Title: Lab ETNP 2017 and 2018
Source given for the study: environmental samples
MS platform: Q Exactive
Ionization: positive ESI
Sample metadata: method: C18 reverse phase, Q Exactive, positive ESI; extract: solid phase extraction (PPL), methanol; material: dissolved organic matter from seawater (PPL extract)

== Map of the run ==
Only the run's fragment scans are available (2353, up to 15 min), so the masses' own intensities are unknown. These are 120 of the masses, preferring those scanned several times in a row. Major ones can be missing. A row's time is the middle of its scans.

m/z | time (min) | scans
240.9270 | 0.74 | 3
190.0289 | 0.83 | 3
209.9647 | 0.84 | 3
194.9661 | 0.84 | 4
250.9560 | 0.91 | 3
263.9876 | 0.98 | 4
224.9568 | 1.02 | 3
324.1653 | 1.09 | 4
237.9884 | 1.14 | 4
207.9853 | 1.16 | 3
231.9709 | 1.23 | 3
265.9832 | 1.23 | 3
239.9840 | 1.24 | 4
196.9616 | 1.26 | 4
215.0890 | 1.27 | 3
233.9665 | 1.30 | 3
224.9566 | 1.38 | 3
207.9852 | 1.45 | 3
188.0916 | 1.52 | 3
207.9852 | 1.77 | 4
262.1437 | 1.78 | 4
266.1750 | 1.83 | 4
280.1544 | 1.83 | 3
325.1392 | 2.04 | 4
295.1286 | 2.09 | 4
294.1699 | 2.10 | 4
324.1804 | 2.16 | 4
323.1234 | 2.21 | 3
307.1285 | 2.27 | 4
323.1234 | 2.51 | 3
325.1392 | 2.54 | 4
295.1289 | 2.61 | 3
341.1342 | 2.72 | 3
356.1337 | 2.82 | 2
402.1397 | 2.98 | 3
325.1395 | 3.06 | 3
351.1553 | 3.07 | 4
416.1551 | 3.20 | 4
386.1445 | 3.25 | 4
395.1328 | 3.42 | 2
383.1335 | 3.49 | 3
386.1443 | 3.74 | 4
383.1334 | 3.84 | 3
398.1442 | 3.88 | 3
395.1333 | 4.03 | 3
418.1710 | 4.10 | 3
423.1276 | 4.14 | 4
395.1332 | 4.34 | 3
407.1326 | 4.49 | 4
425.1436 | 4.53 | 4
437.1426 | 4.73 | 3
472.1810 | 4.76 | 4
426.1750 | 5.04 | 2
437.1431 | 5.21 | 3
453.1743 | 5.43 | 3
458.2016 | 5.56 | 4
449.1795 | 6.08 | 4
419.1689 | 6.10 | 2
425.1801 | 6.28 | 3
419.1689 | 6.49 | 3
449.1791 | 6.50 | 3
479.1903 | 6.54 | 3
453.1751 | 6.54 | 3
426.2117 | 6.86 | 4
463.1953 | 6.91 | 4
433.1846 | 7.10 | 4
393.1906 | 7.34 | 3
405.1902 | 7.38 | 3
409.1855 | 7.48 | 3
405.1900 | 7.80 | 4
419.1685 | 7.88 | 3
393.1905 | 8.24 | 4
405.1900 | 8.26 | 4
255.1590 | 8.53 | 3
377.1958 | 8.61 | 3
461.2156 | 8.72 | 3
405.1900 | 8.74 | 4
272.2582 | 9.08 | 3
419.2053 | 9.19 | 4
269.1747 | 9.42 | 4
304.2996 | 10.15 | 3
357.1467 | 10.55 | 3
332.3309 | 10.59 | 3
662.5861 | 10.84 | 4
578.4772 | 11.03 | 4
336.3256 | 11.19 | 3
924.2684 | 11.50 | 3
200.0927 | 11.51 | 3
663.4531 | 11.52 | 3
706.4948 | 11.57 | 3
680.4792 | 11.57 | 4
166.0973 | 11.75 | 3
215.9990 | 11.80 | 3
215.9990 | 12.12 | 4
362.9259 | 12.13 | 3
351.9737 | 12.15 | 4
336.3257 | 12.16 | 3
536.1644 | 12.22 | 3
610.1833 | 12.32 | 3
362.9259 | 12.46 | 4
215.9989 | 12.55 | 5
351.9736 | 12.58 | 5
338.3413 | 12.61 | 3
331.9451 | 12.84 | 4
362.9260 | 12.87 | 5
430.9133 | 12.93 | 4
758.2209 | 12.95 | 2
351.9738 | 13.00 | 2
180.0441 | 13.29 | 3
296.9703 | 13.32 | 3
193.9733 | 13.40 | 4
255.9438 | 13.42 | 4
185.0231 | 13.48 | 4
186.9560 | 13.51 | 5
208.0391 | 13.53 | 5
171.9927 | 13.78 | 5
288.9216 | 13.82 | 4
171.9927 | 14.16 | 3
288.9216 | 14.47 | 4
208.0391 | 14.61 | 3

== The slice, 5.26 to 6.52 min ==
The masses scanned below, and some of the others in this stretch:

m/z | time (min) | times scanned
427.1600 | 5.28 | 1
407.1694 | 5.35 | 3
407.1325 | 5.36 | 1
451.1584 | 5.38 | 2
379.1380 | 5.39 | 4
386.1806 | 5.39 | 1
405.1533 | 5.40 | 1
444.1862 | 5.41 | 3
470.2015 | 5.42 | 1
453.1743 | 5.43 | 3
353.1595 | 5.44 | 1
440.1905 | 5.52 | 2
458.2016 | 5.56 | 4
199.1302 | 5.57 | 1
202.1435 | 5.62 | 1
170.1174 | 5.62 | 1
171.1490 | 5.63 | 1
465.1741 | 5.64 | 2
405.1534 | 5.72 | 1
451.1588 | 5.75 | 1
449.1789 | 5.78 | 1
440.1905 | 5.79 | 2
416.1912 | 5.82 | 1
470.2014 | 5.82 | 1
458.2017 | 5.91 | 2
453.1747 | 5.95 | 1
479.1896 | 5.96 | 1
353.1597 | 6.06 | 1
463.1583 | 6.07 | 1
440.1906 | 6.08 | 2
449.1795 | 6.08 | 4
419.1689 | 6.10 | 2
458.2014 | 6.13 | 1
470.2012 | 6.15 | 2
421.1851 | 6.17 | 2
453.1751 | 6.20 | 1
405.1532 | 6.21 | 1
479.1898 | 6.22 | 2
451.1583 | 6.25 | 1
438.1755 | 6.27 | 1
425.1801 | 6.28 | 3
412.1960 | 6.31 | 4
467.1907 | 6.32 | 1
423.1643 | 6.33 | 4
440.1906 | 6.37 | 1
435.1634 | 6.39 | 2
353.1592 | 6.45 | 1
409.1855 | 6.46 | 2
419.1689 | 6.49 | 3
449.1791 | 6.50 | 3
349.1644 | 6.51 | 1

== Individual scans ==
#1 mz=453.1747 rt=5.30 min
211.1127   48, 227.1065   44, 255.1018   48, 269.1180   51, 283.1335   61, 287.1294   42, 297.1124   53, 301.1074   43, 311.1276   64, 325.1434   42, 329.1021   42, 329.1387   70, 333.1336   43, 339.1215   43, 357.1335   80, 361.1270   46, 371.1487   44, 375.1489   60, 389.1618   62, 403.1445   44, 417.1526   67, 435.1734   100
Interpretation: Best ion formula, uncertain: C22H29O10+.
Fragment ions: 227.1065: C15H15O2+; 255.1018: C16H15O3+; 269.1180: C17H17O3+; 283.1335: C18H19O3+; 301.1074: C17H17O5+; 311.1276: C19H19O4+; 325.1434: C20H21O4+; 329.1387: C19H21O5+; 333.1336: C18H21O6+; 357.1335: C20H21O6+; 361.1270: C19H21O7+ (loss of C3H8O3); 371.1487: C21H23O6+

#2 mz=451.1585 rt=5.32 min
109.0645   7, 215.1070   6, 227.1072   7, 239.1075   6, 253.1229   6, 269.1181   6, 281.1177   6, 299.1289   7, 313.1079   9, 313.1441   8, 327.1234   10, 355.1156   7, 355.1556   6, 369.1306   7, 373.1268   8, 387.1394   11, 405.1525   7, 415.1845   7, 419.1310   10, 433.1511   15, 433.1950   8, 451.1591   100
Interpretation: Best ion formula, uncertain: C22H27O10+. This scan alone may not settle the call.
Fragment ions: 109.0645: C7H9O+; 215.1070: C14H15O2+; 227.1072: C15H15O2+; 239.1075: C16H15O2+; 253.1229: C17H17O2+; 269.1181: C17H17O3+; 281.1177: C18H17O3+; 313.1079: C18H17O5+; 313.1441: C19H21O4+; 327.1234: C19H19O5+; 451.1591: C22H27O10+ precursor

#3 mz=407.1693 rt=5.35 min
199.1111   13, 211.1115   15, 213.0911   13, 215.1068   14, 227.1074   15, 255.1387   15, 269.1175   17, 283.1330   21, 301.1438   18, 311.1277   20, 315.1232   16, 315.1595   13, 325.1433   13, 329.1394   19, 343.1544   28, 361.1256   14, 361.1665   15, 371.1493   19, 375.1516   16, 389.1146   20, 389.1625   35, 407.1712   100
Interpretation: Likely formula C21H26O8 ([M+H]+, ion C21H27O8+).
Fragment ions: 199.1111: C14H15O+; 211.1115: C15H15O+; 213.0911: C14H13O2+; 215.1068: C14H15O2+; 227.1074: C15H15O2+; 255.1387: C17H19O2+; 269.1175: C17H17O3+; 283.1330: C18H19O3+; 301.1438: C18H21O4+; 311.1277: C19H19O4+; 315.1232: C18H19O5+ (loss of C3H8O3); 315.1595: C19H23O4+ (loss of C2H4O4); 325.1433: C20H21O4+; 329.1394: C19H21O5+ (loss of C2H6O3); 343.1544: C20H23O5+ (loss of CH2O2 + H2O); 371.1493: C21H23O6+ (loss of 2 H2O); 407.1712: C21H27O8+ precursor

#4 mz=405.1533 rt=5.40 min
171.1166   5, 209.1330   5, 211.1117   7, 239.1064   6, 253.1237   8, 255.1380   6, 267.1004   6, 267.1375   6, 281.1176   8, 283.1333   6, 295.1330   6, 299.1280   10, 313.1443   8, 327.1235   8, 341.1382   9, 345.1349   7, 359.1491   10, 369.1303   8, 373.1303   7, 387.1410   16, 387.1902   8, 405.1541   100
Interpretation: Reads as calcium adduct ion (CaC15H29N2O8+).

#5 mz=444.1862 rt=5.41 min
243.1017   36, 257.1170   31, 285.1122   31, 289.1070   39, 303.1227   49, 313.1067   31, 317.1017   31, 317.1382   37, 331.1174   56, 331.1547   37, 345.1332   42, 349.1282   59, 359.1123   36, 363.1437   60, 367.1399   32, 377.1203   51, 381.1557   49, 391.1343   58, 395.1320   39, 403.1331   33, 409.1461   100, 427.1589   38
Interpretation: Likely formula C20H26O10 ([M+NH4]+, ion C20H30NO10+).
Fragment ions: 243.1017: C15H15O3+; 285.1122: C17H17O4+; 303.1227: C17H19O5+; 313.1067: C18H17O5+; 317.1017: C17H17O6+; 317.1382: C18H21O5+; 331.1174: C18H19O6+; 331.1547: C19H23O5+; 345.1332: C19H21O6+; 349.1282: C18H21O7+; 359.1123: C19H19O7+; 363.1437: C19H23O7+; 367.1399: C18H23O8+ (loss of C2H7NO2); 427.1589: C20H27O10+ (loss of NH3)

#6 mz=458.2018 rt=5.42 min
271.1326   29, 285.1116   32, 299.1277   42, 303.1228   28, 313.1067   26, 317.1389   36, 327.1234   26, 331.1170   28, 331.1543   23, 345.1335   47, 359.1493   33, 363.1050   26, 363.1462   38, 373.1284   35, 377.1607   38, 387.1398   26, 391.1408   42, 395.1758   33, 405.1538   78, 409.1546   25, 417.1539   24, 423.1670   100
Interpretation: Likely formula C21H28O10 ([M+NH4]+, ion C21H32NO10+).

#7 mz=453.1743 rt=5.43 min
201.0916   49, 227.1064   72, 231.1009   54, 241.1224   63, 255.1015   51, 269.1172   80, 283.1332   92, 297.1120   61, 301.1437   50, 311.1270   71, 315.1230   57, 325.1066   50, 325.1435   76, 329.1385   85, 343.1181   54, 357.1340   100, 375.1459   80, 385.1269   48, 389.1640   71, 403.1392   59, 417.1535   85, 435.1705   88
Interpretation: Likely formula C22H28O10 ([M+H]+, ion C22H29O10+). This scan alone may not settle the call.
Fragment ions: 201.0916: C13H13O2+; 227.1064: C15H15O2+; 231.1009: C14H15O3+; 241.1224: C16H17O2+; 255.1015: C16H15O3+; 269.1172: C17H17O3+; 283.1332: C18H19O3+; 301.1437: C18H21O4+; 311.1270: C19H19O4+; 315.1230: C18H19O5+; 325.1066: C19H17O5+; 325.1435: C20H21O4+; 329.1385: C19H21O5+; 343.1181: C19H19O6+; 357.1340: C20H21O6+; 385.1269: C21H21O7+; 403.1392: C21H23O8+; 417.1535: C22H25O8+ (loss of 2 H2O)

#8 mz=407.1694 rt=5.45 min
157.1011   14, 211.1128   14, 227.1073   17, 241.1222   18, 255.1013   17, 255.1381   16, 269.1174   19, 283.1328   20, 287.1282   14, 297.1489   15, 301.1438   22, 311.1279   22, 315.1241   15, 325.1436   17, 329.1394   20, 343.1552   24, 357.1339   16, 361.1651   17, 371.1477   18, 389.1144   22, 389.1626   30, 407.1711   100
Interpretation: Likely formula C21H26O8 ([M+H]+, ion C21H27O8+).
Fragment ions: 157.1011: C12H13+; 227.1073: C15H15O2+; 241.1222: C16H17O2+; 255.1013: C16H15O3+; 255.1381: C17H19O2+; 269.1174: C17H17O3+; 283.1328: C18H19O3+; 287.1282: C17H19O4+; 297.1489: C19H21O3+; 301.1438: C18H21O4+; 311.1279: C19H19O4+; 325.1436: C20H21O4+; 329.1394: C19H21O5+ (loss of C2H6O3); 357.1339: C20H21O6+; 361.1651: C20H25O6+ (loss of CH2O2); 371.1477: C21H23O6+ (loss of 2 H2O); 407.1711: C21H27O8+ precursor

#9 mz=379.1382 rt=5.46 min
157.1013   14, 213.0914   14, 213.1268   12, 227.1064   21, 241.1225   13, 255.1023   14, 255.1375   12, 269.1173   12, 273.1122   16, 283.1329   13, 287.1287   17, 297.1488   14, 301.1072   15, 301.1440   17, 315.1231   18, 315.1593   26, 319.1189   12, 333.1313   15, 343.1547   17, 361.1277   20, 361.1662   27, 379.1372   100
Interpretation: Best ion formula, uncertain: C19H23O8+.
Fragment ions: 157.1013: C12H13+; 213.0914: C14H13O2+; 213.1268: C15H17O+; 227.1064: C15H15O2+; 241.1225: C16H17O2+; 255.1023: C16H15O3+; 255.1375: C17H19O2+; 269.1173: C17H17O3+; 273.1122: C16H17O4+; 283.1329: C18H19O3+ (loss of CH4O5); 287.1287: C17H19O4+ (loss of C2H4O4); 301.1072: C17H17O5+ (loss of C2H6O3); 301.1440: C18H21O4+ (loss of CH2O4); 315.1231: C18H19O5+ (loss of CH2O2 + H2O); 361.1277: C19H21O7+ (loss of H2O); 379.1372: C19H23O8+ precursor

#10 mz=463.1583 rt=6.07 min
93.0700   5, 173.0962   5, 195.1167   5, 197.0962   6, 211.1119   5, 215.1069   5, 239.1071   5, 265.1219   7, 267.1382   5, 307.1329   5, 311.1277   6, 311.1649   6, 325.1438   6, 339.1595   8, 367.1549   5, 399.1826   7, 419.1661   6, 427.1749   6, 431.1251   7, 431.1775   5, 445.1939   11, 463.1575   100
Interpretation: Best ion formula, uncertain: C21H28NaO10+. This ion alone may not settle the call.
Fragment ions: 93.0700: C7H9+; 173.0962: C12H13O+; 195.1167: C15H15+; 197.0962: C14H13O+; 211.1119: C15H15O+; 215.1069: C14H15O2+; 239.1071: C16H15O2+; 265.1219: C18H17O2+; 267.1382: C18H19O2+; 307.1329: C20H19O3+; 311.1277: C19H19O4+; 311.1649: C20H23O3+; 325.1438: C20H21O4+; 463.1575: C21H28NaO10+ precursor

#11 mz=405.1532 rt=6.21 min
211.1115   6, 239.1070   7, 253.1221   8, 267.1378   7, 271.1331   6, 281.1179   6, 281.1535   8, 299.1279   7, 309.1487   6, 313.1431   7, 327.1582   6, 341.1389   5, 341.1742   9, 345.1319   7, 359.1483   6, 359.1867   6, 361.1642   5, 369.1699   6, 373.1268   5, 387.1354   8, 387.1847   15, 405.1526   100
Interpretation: Best ion formula, uncertain: C21H25O8+. This scan alone may not settle the call.
Fragment ions: 211.1115: C15H15O+; 239.1070: C16H15O2+; 253.1221: C17H17O2+; 267.1378: C18H19O2+; 271.1331: C17H19O3+; 281.1179: C18H17O3+; 281.1535: C19H21O2+; 299.1279: C18H19O4+; 309.1487: C20H21O3+ (loss of CH4O5); 313.1431: C19H21O4+ (loss of C2H4O4); 327.1582: C20H23O4+ (loss of CH2O4); 341.1389: C20H21O5+ (loss of CH2O2 + H2O); 359.1483: C20H23O6+ (loss of CH2O2); 361.1642: C20H25O6+ (loss of CO2); 405.1526: C21H25O8+ precursor

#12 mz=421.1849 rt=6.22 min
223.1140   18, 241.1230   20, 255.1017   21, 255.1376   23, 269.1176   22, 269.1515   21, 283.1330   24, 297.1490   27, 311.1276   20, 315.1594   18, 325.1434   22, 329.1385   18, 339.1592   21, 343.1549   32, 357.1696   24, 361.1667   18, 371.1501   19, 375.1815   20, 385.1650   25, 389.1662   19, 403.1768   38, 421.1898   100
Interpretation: Likely formula C22H28O8 ([M+H]+, ion C22H29O8+).
Fragment ions: 241.1230: C16H17O2+; 255.1017: C16H15O3+; 255.1376: C17H19O2+; 269.1176: C17H17O3+; 283.1330: C18H19O3+; 297.1490: C19H21O3+; 311.1276: C19H19O4+; 315.1594: C19H23O4+; 325.1434: C20H21O4+; 329.1385: C19H21O5+ (loss of C3H8O3); 339.1592: C21H23O4+; 343.1549: C20H23O5+ (loss of C2H6O3); 357.1696: C21H25O5+ (loss of CH2O2 + H2O); 371.1501: C21H23O6+; 375.1815: C21H27O6+ (loss of CH2O2); 385.1650: C22H25O6+ (loss of 2 H2O); 421.1898: C22H29O8+ precursor

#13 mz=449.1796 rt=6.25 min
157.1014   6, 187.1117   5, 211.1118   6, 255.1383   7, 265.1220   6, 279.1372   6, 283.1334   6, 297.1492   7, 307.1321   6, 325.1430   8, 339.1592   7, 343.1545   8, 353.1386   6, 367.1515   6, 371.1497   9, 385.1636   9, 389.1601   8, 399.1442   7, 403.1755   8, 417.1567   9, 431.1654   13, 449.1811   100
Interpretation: Best ion formula, uncertain: C23H29O9+.
Fragment ions: 157.1014: C12H13+; 187.1117: C13H15O+; 211.1118: C15H15O+; 255.1383: C17H19O2+; 265.1220: C18H17O2+; 279.1372: C19H19O2+; 283.1334: C18H19O3+; 297.1492: C19H21O3+; 307.1321: C20H19O3+; 325.1430: C20H21O4+; 339.1592: C21H23O4+; 343.1545: C20H23O5+; 353.1386: C21H21O5+; 371.1497: C21H23O6+ (loss of C2H6O3); 385.1636: C22H25O6+ (loss of CH2O2 + H2O); 389.1601: C21H25O7+ (loss of C2H4O2); 399.1442: C22H23O7+; 403.1755: C22H27O7+ (loss of CH2O2); 449.1811: C23H29O9+ precursor

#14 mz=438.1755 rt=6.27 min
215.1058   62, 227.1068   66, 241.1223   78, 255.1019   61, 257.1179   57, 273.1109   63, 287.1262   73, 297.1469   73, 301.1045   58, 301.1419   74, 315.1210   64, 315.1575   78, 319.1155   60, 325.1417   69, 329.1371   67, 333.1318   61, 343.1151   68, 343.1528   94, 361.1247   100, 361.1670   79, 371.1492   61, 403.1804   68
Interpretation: Best ion formula, uncertain: C21H28NO9+.

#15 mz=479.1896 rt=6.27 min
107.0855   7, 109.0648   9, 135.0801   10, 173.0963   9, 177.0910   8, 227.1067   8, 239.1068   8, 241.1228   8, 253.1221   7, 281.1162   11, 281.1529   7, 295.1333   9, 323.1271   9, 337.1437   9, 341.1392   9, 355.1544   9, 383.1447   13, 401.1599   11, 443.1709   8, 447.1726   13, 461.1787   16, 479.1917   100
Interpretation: Likely formula C24H30O10 ([M+H]+, ion C24H31O10+). This scan alone may not settle the call.
Fragment ions: 107.0855: C8H11+; 109.0648: C7H9O+; 135.0801: C9H11O+; 173.0963: C12H13O+; 177.0910: C11H13O2+; 227.1067: C15H15O2+; 239.1068: C16H15O2+; 241.1228: C16H17O2+; 253.1221: C17H17O2+; 281.1529: C19H21O2+; 295.1333: C19H19O3+; 337.1437: C21H21O4+; 341.1392: C20H21O5+; 355.1544: C21H23O5+; 401.1599: C22H25O7+ (loss of C2H6O3); 443.1709: C24H27O8+ (loss of 2 H2O); 479.1917: C24H31O10+ precursor

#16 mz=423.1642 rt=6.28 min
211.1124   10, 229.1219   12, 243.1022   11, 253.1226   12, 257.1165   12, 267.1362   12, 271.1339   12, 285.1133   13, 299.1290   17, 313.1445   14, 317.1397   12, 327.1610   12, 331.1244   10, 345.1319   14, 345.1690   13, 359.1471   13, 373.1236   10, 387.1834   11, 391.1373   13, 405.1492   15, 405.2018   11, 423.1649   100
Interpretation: Likely formula C21H26O9 ([M+H]+, ion C21H27O9+).

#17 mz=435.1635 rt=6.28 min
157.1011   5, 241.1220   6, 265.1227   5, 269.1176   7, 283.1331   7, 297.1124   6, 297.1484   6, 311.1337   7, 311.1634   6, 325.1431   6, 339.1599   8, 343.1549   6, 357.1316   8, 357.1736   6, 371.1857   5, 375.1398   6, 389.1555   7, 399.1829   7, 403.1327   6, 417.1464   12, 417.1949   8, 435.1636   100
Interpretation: Best ion formula, uncertain: C22H27O9+. This scan alone may not settle the call.
Fragment ions: 157.1011: C12H13+; 241.1220: C16H17O2+; 265.1227: C18H17O2+; 269.1176: C17H17O3+; 283.1331: C18H19O3+; 297.1124: C18H17O4+; 297.1484: C19H21O3+; 311.1634: C20H23O3+; 325.1431: C20H21O4+; 339.1599: C21H23O4+ (loss of CH4O5); 343.1549: C20H23O5+ (loss of C2H4O4); 435.1636: C22H27O9+ precursor

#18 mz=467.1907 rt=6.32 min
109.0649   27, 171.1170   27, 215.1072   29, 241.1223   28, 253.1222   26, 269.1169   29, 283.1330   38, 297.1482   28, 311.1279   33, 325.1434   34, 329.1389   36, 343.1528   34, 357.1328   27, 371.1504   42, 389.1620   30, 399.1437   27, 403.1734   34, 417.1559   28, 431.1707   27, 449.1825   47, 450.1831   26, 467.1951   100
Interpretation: Likely formula C23H30O10 ([M+H]+, ion C23H31O10+).
Fragment ions: 109.0649: C7H9O+; 171.1170: C13H15+; 215.1072: C14H15O2+; 241.1223: C16H17O2+; 253.1222: C17H17O2+; 269.1169: C17H17O3+; 283.1330: C18H19O3+; 297.1482: C19H21O3+; 325.1434: C20H21O4+; 329.1389: C19H21O5+; 343.1528: C20H23O5+; 357.1328: C20H21O6+; 399.1437: C22H23O7+; 431.1707: C23H27O8+ (loss of 2 H2O); 467.1951: C23H31O10+ precursor

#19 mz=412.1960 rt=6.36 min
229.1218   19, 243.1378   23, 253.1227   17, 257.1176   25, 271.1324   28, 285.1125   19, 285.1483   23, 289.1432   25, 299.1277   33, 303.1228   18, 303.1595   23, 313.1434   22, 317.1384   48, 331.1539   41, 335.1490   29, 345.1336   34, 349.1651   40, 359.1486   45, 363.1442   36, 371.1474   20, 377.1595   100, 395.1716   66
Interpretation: Best ion formula, uncertain: C20H30NO8+. This ion alone may not settle the call.
Fragment ions: 229.1218: C15H17O2+; 243.1378: C16H19O2+; 253.1227: C17H17O2+; 271.1324: C17H19O3+; 285.1125: C17H17O4+; 285.1483: C18H21O3+; 289.1432: C17H21O4+; 299.1277: C18H19O4+; 303.1228: C17H19O5+; 303.1595: C18H23O4+; 313.1434: C19H21O4+; 317.1384: C18H21O5+; 331.1539: C19H23O5+; 335.1490: C18H23O6+ (loss of C2H7NO2); 345.1336: C19H21O6+; 349.1651: C19H25O6+ (loss of CH5NO2); 359.1486: C20H23O6+ (loss of 2 H2O + NH3); 363.1442: C19H23O7+; 377.1595: C20H25O7+ (loss of H2O + NH3)

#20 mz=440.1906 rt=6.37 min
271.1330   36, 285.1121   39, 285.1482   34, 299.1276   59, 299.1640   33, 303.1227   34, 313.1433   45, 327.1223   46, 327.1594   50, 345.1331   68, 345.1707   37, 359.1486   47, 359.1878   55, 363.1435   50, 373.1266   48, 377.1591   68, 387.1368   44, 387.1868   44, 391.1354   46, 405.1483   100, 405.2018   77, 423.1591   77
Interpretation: Composition C21H30NO9+; not identified further.
Fragment ions: 271.1330: C17H19O3+; 285.1482: C18H21O3+; 299.1276: C18H19O4+; 299.1640: C19H23O3+; 303.1227: C17H19O5+; 313.1433: C19H21O4+; 327.1223: C19H19O5+; 327.1594: C20H23O4+; 345.1331: C19H21O6+; 345.1707: C20H25O5+ (loss of CH5NO4); 359.1486: C20H23O6+; 363.1435: C19H23O7+ (loss of C2H7NO2); 377.1591: C20H25O7+ (loss of CH5NO2)

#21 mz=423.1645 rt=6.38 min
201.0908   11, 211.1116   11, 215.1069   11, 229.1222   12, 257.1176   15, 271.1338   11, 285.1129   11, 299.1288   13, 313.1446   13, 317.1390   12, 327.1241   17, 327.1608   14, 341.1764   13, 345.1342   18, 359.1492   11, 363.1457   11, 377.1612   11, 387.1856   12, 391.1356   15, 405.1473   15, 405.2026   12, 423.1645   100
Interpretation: Likely formula C21H26O9 ([M+H]+, ion C21H27O9+).
Fragment ions: 201.0908: C13H13O2+; 211.1116: C15H15O+; 215.1069: C14H15O2+; 229.1222: C15H17O2+; 257.1176: C16H17O3+; 271.1338: C17H19O3+; 285.1129: C17H17O4+; 299.1288: C18H19O4+; 317.1390: C18H21O5+; 345.1342: C19H21O6+ (loss of C2H6O3); 359.1492: C20H23O6+ (loss of CH2O2 + H2O); 423.1645: C21H27O9+ precursor

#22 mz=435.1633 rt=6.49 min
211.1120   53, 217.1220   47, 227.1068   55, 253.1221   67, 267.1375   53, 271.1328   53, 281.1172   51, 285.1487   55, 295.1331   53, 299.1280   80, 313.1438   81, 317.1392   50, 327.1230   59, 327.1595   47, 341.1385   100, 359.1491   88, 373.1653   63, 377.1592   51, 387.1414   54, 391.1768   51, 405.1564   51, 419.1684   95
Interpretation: Likely metal adduct ion.

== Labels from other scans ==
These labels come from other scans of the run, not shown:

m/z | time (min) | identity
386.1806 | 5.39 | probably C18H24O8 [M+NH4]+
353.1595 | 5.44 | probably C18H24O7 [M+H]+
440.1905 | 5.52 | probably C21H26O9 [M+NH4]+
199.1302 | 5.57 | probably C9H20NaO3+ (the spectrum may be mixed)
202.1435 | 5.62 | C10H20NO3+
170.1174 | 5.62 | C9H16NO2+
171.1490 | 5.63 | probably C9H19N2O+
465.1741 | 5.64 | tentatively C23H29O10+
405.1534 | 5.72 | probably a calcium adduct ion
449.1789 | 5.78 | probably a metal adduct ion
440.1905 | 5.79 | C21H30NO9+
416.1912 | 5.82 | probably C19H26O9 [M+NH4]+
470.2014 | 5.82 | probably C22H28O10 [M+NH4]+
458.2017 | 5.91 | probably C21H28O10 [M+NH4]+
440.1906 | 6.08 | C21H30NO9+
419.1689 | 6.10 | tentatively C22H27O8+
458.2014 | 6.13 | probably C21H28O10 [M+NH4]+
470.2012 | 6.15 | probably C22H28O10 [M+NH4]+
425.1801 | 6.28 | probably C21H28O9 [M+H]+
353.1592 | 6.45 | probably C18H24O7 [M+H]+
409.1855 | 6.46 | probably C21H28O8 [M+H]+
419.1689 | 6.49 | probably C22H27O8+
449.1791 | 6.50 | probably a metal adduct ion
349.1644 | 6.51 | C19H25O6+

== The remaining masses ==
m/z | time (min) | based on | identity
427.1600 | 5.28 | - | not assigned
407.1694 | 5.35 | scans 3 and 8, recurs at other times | probably C21H26O8 [M+H]+ (perhaps background, or a peak's tail)
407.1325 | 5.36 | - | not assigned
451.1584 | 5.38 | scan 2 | tentatively C22H27O10+
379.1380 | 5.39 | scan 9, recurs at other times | tentatively C19H23O8+ (perhaps background, or a peak's tail)
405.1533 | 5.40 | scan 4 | probably a calcium adduct ion
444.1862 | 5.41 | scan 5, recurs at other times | probably C20H26O10 [M+NH4]+ (perhaps background, or a peak's tail)
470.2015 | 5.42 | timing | probably [M+NH4]+ of the molecule that gives 453.1743 (C22H28O10)
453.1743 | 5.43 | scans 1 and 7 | probably C22H28O10 [M+H]+
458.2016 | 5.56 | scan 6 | probably C21H28O10 [M+NH4]+
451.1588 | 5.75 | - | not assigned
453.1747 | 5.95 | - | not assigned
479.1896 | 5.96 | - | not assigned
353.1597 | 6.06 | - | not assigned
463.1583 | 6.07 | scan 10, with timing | probably [M+Na]+ of the molecule that gives 458.2014 (C21H28O10)
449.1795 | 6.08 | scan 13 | tentatively C23H29O9+
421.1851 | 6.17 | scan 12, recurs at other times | probably C22H28O8 [M+H]+ (perhaps background, or a peak's tail)
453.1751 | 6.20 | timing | probably [M+H]+ of the molecule that gives 470.2012 (C22H28O10)
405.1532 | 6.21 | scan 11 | tentatively C21H25O8+
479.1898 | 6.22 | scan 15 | probably C24H30O10 [M+H]+
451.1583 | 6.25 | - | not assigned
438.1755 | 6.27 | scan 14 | tentatively C21H28NO9+
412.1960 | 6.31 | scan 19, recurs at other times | tentatively C20H30NO8+ (perhaps background, or a peak's tail)
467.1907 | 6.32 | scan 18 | probably C23H30O10 [M+H]+
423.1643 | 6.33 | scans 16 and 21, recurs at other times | probably C21H26O9 [M+H]+ (perhaps background, or a peak's tail)
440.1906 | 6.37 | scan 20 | C21H30NO9+
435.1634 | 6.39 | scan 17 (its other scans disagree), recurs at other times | tentatively C22H27O9+ (perhaps background, or a peak's tail)

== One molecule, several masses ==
- At 5.43 min, 2 masses probably come from one molecule, C22H28O10: 453.1743 [M+H]+ and 470.2015 [M+NH4]+.
- At 6.13 min, 2 masses probably come from one molecule, C21H28O10: 458.2014 [M+NH4]+ and 463.1583 [M+Na]+.
- At 6.15 min, 2 masses probably come from one molecule, C22H28O10: 470.2012 [M+NH4]+ and 453.1751 [M+H]+.